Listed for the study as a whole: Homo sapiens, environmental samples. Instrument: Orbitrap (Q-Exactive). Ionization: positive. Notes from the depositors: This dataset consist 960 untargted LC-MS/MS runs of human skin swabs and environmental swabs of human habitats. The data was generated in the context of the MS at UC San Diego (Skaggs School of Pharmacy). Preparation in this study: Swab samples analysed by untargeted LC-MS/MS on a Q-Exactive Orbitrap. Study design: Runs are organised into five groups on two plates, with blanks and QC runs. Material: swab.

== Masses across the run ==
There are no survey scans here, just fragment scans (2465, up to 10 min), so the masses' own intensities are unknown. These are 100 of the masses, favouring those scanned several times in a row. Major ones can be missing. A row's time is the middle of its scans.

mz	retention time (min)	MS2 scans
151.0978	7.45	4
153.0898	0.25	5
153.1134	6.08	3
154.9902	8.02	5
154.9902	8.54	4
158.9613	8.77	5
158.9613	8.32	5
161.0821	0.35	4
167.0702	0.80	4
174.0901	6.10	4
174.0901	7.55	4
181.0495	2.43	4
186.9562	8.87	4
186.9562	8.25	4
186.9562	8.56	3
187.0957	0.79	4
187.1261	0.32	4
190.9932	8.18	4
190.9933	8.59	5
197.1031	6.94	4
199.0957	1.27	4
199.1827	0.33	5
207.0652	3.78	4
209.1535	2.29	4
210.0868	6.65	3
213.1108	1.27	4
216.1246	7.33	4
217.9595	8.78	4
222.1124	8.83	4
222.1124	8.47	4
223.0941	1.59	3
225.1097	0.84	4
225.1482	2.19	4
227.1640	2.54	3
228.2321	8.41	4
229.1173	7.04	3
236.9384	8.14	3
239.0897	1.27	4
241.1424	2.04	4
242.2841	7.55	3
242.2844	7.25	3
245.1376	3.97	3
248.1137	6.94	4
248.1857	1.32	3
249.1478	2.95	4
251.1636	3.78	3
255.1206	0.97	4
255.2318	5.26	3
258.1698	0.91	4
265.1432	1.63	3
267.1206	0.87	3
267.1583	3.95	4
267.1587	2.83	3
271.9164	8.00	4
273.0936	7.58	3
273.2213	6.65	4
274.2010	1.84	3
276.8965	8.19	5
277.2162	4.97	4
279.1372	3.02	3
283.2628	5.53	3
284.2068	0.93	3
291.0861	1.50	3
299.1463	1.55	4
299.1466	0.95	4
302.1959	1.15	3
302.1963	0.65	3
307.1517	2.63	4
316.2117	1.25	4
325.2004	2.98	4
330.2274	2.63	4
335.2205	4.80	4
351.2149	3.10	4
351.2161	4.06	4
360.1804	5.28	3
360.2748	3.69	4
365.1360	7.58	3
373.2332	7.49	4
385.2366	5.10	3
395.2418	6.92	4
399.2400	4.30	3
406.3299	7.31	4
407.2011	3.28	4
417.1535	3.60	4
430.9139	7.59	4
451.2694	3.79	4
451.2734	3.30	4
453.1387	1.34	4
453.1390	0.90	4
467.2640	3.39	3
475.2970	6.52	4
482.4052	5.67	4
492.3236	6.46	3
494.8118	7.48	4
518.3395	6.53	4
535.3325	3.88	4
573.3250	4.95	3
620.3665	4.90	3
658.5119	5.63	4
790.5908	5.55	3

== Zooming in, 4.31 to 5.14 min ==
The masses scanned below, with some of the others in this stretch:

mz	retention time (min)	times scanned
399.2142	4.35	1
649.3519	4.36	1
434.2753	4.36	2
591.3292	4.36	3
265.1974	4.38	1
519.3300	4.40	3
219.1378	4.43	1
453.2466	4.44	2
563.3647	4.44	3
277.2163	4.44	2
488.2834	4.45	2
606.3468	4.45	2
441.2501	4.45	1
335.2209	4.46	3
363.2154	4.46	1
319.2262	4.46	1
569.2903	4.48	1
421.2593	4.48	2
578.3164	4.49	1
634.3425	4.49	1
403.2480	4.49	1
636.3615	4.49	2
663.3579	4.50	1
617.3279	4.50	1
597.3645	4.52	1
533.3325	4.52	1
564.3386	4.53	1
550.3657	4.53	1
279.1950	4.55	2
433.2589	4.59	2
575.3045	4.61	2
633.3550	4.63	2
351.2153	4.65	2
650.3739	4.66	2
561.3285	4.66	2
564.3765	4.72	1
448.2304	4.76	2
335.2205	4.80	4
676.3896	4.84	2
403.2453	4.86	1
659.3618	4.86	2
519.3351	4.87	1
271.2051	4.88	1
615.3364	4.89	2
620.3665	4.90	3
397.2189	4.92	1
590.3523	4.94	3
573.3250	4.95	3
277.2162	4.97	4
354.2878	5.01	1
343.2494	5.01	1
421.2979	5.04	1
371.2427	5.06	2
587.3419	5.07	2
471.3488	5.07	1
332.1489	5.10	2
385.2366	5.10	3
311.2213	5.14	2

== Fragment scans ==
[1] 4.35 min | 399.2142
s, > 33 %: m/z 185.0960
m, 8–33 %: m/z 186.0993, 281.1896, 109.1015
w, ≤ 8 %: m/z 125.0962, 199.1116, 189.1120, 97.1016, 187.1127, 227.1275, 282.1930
Composition C24H31O5+; not identified further.
Assigned peaks:
  281.1896: C20H25O+ (loss of C4H6O4)
  199.1116: C14H15O+
  189.1120: C9H17O4+
  187.1127: C13H15O+
  185.0960: C13H13O+
  109.1015: C8H13+
  97.1016: C7H13+

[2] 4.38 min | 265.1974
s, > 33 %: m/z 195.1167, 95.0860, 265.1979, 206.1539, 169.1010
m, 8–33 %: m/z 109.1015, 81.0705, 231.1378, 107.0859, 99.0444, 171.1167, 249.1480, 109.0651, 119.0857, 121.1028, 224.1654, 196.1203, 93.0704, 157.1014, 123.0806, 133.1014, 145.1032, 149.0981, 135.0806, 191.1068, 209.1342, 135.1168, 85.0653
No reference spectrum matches. Formula: undetermined. Neutral losses: C4H8 to 209.1342. By mass alone: 135.1168 C10H15+, 119.0857 C9H11+, 109.1015 C8H13+, 107.0859 C8H11+, 95.0860 C7H11+, 93.0704 C7H9+, 81.0705 C6H9+.

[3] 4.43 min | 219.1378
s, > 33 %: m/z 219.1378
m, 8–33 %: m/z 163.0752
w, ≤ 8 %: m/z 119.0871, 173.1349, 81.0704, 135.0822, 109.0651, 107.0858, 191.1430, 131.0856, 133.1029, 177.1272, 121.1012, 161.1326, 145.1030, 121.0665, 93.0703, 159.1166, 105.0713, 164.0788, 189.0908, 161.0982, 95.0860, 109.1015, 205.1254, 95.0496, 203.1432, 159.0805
Composition C14H19O2+; not identified further.
Assigned peaks:
  219.1378: precursor
  191.1430: C13H19O+ (loss of CO)
  189.0908: C12H13O2+ (loss of C2H6)
  177.1272: C12H17O+ (loss of C2H2O)
  163.0752: C10H11O2+ (loss of C4H8)
  161.1326: C12H17+ (loss of C2H2O2)
  159.1166: C12H15+ (loss of C2H4O2)
  159.0805: C11H11O+ (loss of C3H8O)
  131.0856: C10H11+ (loss of C4H8O2)
  109.1015: C8H13+ (loss of C6H6O2)
  109.0651: C7H9O+ (loss of C7H10O)
  107.0858: C8H11+ (loss of C6H8O2)
  95.0860: C7H11+ (loss of C7H8O2)
  95.0496: C6H7O+ (loss of C8H12O)
  93.0703: C7H9+ (loss of C7H10O2)
  81.0704: C6H9+ (loss of C8H10O2)

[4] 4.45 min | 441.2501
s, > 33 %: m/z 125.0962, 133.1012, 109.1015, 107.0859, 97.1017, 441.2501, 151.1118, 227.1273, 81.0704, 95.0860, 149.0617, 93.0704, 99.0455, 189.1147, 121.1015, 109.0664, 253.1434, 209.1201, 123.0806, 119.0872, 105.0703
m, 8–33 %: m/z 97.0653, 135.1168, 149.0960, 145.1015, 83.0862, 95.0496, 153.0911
Tentative composition C23H37O8+. Possibly formed in the source.
Assigned peaks:
  441.2501: precursor
  253.1434: C14H21O4+ (loss of C9H16O4)
  227.1273: C12H19O4+
  153.0911: C9H13O2+
  151.1118: C10H15O+
  145.1015: C11H13+
  135.1168: C10H15+
  109.1015: C8H13+
  107.0859: C8H11+
  105.0703: C8H9+
  97.1017: C7H13+
  97.0653: C6H9O+
  95.0860: C7H11+
  95.0496: C6H7O+
  93.0704: C7H9+
  83.0862: C6H11+
  81.0704: C6H9+

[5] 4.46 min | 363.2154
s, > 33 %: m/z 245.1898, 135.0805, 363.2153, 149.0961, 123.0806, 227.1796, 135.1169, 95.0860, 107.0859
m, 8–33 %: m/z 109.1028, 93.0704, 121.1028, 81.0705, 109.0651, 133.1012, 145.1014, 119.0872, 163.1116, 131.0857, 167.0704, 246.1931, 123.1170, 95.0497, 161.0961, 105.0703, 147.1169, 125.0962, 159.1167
C21H31O5+; most likely C21H30O5 as [M+H]+. No structure assigned.
Assigned peaks:
  363.2153: precursor
  245.1898: C17H25O+ (loss of C4H6O4)
  227.1796: C17H23+ (loss of C4H8O5)
  167.0704: C9H11O3+ (loss of C12H20O2)
  163.1116: C11H15O+
  161.0961: C11H13O+
  159.1167: C12H15+
  147.1169: C11H15+
  145.1014: C11H13+
  135.1169: C10H15+
  131.0857: C10H11+
  123.1170: C9H15+
  109.0651: C7H9O+
  107.0859: C8H11+
  105.0703: C8H9+
  95.0860: C7H11+
  95.0497: C6H7O+
  93.0704: C7H9+
  81.0705: C6H9+
Possible structures for C21H30O5 [M+H]+ (probability):
  CC1(COC(=O)CCC(=O)O)CCCC2(C)C3CCC(=O)C=C3CCC12, p=0.18
  C=CC1CCC23CCC(=O)C2C(C(C)CC3)C(OC(=O)COC(C)=O)C1, p=0.06
  other, p=0.76

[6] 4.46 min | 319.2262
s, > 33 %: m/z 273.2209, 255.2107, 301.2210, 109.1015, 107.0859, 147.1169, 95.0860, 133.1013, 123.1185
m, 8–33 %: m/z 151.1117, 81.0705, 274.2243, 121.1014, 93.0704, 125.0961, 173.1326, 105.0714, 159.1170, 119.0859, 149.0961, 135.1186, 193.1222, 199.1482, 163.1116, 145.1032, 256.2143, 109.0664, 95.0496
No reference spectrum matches. Formula: undetermined. Neutral losses: CH2O2 to 273.2209, CH2O2 + H2O to 255.2107. By mass alone: 173.1326 C13H17+, 159.1170 C12H15+, 151.1117 C10H15O+, 147.1169 C11H15+, 119.0859 C9H11+, 109.1015 C8H13+, 107.0859 C8H11+, 95.0860 C7H11+, 95.0496 C6H7O+, 93.0704 C7H9+, 81.0705 C6H9+.

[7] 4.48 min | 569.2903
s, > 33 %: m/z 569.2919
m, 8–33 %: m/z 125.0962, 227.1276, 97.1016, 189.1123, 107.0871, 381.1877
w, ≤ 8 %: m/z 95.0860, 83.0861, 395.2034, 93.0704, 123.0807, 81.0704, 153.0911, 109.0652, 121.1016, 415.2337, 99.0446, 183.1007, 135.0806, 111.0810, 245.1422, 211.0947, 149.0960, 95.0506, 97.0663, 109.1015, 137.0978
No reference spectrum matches. Formula: undetermined. By mass alone: 111.0810 C7H11O+, 109.1015 C8H13+, 109.0652 C7H9O+, 99.0446 C5H7O2+, 97.1016 C7H13+, 95.0860 C7H11+, 93.0704 C7H9+, 83.0861 C6H11+, 81.0704 C6H9+.

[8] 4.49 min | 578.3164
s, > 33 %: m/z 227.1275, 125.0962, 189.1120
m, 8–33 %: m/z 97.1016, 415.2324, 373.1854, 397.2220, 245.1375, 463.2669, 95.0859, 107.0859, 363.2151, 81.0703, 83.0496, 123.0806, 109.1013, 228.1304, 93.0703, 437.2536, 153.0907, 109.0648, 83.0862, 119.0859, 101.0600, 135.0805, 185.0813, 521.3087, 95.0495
Tentative composition C27H48NO12+.
Assigned peaks:
  437.2536: C24H37O7+
  415.2324: C21H35O8+ (loss of C6H13NO4)
  397.2220: C21H33O7+ (loss of C6H15NO5)
  373.1854: C18H29O8+
  227.1275: C12H19O4+
  189.1120: C9H17O4+
  185.0813: C9H13O4+
  153.0907: C9H13O2+
  119.0859: C9H11+
  109.1013: C8H13+
  109.0648: C7H9O+
  107.0859: C8H11+
  101.0600: C5H9O2+
  97.1016: C7H13+
  95.0859: C7H11+
  95.0495: C6H7O+
  93.0703: C7H9+
  83.0862: C6H11+
  83.0496: C5H7O+
  81.0703: C6H9+

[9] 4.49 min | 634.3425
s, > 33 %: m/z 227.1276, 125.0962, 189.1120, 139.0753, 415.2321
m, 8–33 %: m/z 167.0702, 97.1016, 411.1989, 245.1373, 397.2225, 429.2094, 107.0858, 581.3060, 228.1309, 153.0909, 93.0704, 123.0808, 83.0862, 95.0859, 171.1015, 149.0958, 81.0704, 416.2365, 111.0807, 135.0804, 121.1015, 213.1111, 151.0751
Tentative composition C30H52NO13+.
Assigned peaks:
  581.3060: C26H47NO13+•
  415.2321: C21H35O8+
  397.2225: C21H33O7+
  227.1276: C12H19O4+
  189.1120: C9H17O4+
  171.1015: C9H15O3+
  167.0702: C9H11O3+
  153.0909: C9H13O2+
  151.0751: C9H11O2+
  139.0753: C8H11O2+
  111.0807: C7H11O+
  107.0858: C8H11+
  97.1016: C7H13+
  95.0859: C7H11+
  93.0704: C7H9+
  83.0862: C6H11+
  81.0704: C6H9+

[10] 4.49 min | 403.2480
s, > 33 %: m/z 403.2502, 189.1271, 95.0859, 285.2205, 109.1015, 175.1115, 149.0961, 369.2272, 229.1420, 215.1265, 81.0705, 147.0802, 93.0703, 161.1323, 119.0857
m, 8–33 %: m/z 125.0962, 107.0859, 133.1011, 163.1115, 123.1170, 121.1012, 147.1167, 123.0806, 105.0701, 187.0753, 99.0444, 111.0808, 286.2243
C24H35O5+; most likely C24H34O5 as [M+H]+. No structure assigned. Likely class: Prenol lipids.
Assigned peaks:
  403.2502: precursor
  285.2205: C20H29O+ (loss of C4H6O4)
  189.1271: C13H17O+
  187.0753: C12H11O2+
  175.1115: C12H15O+
  163.1115: C11H15O+
  161.1323: C12H17+
  147.1167: C11H15+
  147.0802: C10H11O+
  123.1170: C9H15+
  119.0857: C9H11+
  111.0808: C7H11O+
  109.1015: C8H13+
  107.0859: C8H11+
  105.0701: C8H9+
  99.0444: C5H7O2+
  95.0859: C7H11+
  93.0703: C7H9+
  81.0705: C6H9+

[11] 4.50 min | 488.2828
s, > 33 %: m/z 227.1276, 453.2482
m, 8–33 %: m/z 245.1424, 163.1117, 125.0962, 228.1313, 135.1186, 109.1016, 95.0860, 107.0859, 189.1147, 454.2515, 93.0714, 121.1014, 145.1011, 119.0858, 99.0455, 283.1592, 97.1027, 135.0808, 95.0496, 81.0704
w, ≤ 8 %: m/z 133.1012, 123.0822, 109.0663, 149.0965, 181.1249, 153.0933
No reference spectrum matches. Formula: undetermined. By mass alone: 145.1011 C11H13+, 119.0858 C9H11+, 109.1016 C8H13+, 107.0859 C8H11+, 95.0860 C7H11+, 95.0496 C6H7O+, 81.0704 C6H9+.

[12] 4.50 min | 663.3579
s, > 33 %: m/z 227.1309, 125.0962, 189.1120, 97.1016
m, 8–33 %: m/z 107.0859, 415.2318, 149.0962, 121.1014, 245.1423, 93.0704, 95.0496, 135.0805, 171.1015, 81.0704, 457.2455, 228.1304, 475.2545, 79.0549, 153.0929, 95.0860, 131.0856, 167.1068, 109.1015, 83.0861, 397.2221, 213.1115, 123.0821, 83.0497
C32H55O14+; most likely C32H54O14 as [M+H]+. No structure assigned.
Assigned peaks:
  475.2545: C23H39O10+ (loss of C9H16O4)
  457.2455: C23H37O9+
  415.2318: C21H35O8+
  397.2221: C21H33O7+
  213.1115: C11H17O4+
  189.1120: C9H17O4+
  171.1015: C9H15O3+
  167.1068: C10H15O2+
  131.0856: C10H11+
  109.1015: C8H13+
  107.0859: C8H11+
  97.1016: C7H13+
  95.0860: C7H11+
  95.0496: C6H7O+
  93.0704: C7H9+
  83.0861: C6H11+
  83.0497: C5H7O+
  81.0704: C6H9+
  79.0549: C6H7+

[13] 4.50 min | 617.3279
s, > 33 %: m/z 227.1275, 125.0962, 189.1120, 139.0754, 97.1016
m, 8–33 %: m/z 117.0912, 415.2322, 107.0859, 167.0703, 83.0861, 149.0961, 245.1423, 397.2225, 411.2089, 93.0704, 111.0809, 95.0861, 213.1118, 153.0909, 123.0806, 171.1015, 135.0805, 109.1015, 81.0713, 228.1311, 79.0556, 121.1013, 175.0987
Tentative composition C32H50NaO10+. Another ion of the same compound would help confirm this.
Assigned peaks:
  397.2225: C21H33O7+
  227.1275: C12H19O4+
  213.1118: C11H17O4+
  189.1120: C9H17O4+
  171.1015: C9H15O3+
  167.0703: C9H11O3+
  153.0909: C9H13O2+
  139.0754: C8H11O2+
  117.0912: C6H13O2+
  111.0809: C7H11O+
  109.1015: C8H13+
  107.0859: C8H11+
  97.1016: C7H13+
  95.0861: C7H11+
  93.0704: C7H9+
  83.0861: C6H11+

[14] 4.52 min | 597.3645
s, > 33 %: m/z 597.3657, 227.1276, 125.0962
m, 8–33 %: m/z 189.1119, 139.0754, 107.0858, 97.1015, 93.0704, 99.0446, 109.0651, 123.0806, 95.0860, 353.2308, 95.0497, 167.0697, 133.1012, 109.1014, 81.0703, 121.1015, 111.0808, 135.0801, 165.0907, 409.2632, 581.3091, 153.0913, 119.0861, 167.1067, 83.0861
Tentative composition C32H53O10+. Another ion of the same compound would help confirm this.
Assigned peaks:
  597.3657: precursor
  227.1276: C12H19O4+
  189.1119: C9H17O4+
  167.1067: C10H15O2+
  167.0697: C9H11O3+
  165.0907: C10H13O2+
  153.0913: C9H13O2+
  139.0754: C8H11O2+
  119.0861: C9H11+
  111.0808: C7H11O+
  109.1014: C8H13+
  109.0651: C7H9O+
  107.0858: C8H11+
  99.0446: C5H7O2+
  97.1015: C7H13+
  95.0860: C7H11+
  95.0497: C6H7O+
  93.0704: C7H9+
  83.0861: C6H11+
  81.0703: C6H9+

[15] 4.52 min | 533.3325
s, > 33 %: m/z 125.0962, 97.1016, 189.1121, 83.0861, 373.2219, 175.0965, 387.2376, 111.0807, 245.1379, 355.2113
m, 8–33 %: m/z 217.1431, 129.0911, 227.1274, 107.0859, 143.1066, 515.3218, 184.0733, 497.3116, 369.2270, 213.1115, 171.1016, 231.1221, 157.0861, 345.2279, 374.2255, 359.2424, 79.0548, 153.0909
Tentative composition C27H49O10+.
Assigned peaks:
  515.3218: C27H47O9+ (loss of H2O)
  497.3116: C27H45O8+ (loss of 2 H2O)
  387.2376: C20H35O7+ (loss of C7H14O3)
  373.2219: C19H33O7+ (loss of C8H16O3)
  369.2270: C20H33O6+ (loss of C7H16O4)
  359.2424: C19H35O6+ (loss of C8H14O4)
  355.2113: C19H31O6+ (loss of C8H18O4)
  345.2279: C18H33O6+ (loss of C9H16O4)
  245.1379: C12H21O5+
  231.1221: C11H19O5+
  227.1274: C12H19O4+
  217.1431: C11H21O4+
  213.1115: C11H17O4+
  189.1121: C9H17O4+
  175.0965: C8H15O4+
  171.1016: C9H15O3+
  157.0861: C8H13O3+
  153.0909: C9H13O2+
  143.1066: C8H15O2+
  129.0911: C7H13O2+
  111.0807: C7H11O+
  107.0859: C8H11+
  97.1016: C7H13+
  83.0861: C6H11+
  79.0548: C6H7+

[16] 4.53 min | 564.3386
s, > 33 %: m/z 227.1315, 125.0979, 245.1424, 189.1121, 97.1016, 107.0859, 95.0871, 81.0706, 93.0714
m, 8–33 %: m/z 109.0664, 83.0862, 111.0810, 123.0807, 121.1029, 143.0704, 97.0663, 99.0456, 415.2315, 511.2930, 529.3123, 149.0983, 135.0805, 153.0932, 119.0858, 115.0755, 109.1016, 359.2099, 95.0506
Composition C27H50NO11+; not identified further. This scan alone may not settle the call.
Assigned peaks:
  511.2930: C27H43O9+ (loss of 2 H2O + NH3)
  415.2315: C21H35O8+ (loss of C6H15NO3)
  245.1424: C15H19NO2+•
  227.1315: C15H17NO+•
  189.1121: C9H17O4+
  143.0704: C7H11O3+
  119.0858: C9H11+
  115.0755: C6H11O2+
  111.0810: C7H11O+
  109.1016: C8H13+
  107.0859: C8H11+
  97.1016: C7H13+
  83.0862: C6H11+
  81.0706: C6H9+

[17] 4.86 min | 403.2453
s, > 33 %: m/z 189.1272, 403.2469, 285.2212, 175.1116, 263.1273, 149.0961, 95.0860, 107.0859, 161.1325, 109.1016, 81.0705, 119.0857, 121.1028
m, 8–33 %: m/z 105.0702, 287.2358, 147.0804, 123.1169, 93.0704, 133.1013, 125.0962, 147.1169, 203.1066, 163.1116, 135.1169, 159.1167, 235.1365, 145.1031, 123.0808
C24H35O5+; most likely C24H34O5 as [M+H]+. No structure assigned. Likely class: Prenol lipids.
Assigned peaks:
  403.2469: precursor
  285.2212: C20H29O+ (loss of C4H6O4)
  263.1273: C15H19O4+ (loss of C9H16O)
  203.1066: C13H15O2+
  189.1272: C13H17O+
  175.1116: C12H15O+
  163.1116: C11H15O+
  161.1325: C12H17+
  159.1167: C12H15+
  147.1169: C11H15+
  147.0804: C10H11O+
  135.1169: C10H15+
  123.1169: C9H15+
  119.0857: C9H11+
  109.1016: C8H13+
  107.0859: C8H11+
  105.0702: C8H9+
  95.0860: C7H11+
  93.0704: C7H9+
  81.0705: C6H9+

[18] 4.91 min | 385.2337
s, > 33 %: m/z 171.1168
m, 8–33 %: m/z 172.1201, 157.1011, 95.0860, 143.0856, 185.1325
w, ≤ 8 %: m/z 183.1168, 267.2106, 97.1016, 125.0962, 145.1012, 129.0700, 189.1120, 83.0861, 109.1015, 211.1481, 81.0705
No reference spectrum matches. Candidate ion formulas, none certain: C19H33N2O6+, score 0.24. By mass alone: 171.1168 C13H15+, 157.1011 C12H13+, 145.1012 C11H13+, 143.0856 C11H11+, 97.1016 C7H13+, 95.0860 C7H11+.

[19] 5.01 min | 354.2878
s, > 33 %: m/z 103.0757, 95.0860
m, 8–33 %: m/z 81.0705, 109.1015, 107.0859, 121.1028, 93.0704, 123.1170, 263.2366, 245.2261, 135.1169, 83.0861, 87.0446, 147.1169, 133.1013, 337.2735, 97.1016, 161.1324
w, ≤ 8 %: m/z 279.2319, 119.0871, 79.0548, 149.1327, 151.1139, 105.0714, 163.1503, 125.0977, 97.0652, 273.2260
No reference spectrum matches. Formula: undetermined. By mass alone: 161.1324 C12H17+, 149.1327 C11H17+, 147.1169 C11H15+, 135.1169 C10H15+, 123.1170 C9H15+, 109.1015 C8H13+, 107.0859 C8H11+, 103.0757 C5H11O2+, 97.1016 C7H13+, 97.0652 C6H9O+, 95.0860 C7H11+, 93.0704 C7H9+, 87.0446 C4H7O2+, 83.0861 C6H11+, 81.0705 C6H9+, 79.0548 C6H7+.

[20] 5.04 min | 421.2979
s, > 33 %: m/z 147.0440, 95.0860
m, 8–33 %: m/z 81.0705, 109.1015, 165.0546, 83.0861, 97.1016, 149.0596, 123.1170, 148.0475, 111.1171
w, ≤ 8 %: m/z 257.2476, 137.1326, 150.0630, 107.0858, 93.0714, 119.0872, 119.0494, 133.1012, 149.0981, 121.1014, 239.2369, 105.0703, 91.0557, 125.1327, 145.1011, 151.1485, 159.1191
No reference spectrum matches. Candidate ion formulas, none certain: C22H45O5S+, score 0.38. By mass alone: 137.1326 C10H17+, 123.1170 C9H15+, 111.1171 C8H15+, 109.1015 C8H13+, 107.0858 C8H11+, 97.1016 C7H13+, 95.0860 C7H11+, 83.0861 C6H11+, 81.0705 C6H9+.

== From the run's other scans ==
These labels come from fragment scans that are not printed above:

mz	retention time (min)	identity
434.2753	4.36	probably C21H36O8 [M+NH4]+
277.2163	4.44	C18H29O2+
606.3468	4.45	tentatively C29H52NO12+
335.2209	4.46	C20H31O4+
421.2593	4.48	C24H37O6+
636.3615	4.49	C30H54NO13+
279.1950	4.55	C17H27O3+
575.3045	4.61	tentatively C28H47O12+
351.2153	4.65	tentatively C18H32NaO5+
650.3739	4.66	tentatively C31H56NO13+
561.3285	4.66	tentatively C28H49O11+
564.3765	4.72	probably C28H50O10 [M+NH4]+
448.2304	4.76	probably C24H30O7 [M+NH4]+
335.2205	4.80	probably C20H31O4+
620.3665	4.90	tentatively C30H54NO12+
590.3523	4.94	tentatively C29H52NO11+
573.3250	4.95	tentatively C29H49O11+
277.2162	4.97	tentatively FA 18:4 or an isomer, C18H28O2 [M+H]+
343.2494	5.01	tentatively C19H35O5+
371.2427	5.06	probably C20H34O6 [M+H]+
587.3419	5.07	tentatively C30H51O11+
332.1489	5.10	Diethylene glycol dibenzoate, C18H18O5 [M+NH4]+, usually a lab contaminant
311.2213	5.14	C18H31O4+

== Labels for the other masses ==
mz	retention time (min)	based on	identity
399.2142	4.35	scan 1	C24H31O5+
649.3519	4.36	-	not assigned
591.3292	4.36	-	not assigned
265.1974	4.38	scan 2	not assigned
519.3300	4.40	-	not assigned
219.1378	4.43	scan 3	C14H19O2+
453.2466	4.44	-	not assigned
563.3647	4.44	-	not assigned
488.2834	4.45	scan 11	not assigned
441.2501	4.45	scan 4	tentatively C23H37O8+
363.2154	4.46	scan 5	probably C21H30O5 [M+H]+
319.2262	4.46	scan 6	not assigned
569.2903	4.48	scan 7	not assigned
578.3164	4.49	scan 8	tentatively C27H48NO12+
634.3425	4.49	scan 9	tentatively C30H52NO13+
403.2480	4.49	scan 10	probably C24H34O5 [M+H]+
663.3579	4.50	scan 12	probably C32H54O14 [M+H]+
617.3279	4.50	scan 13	tentatively C32H50NaO10+
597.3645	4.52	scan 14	tentatively C32H53O10+
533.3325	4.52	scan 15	tentatively C27H49O10+
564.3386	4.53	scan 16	probably C27H50NO11+
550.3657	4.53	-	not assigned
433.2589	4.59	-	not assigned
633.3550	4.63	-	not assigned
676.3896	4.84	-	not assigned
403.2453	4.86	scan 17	probably C24H34O5 [M+H]+
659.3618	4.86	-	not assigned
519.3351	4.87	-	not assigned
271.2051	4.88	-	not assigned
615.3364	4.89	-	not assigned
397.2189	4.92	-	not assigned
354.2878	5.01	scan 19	not assigned
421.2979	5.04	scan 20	not assigned
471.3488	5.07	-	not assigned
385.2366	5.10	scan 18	not assigned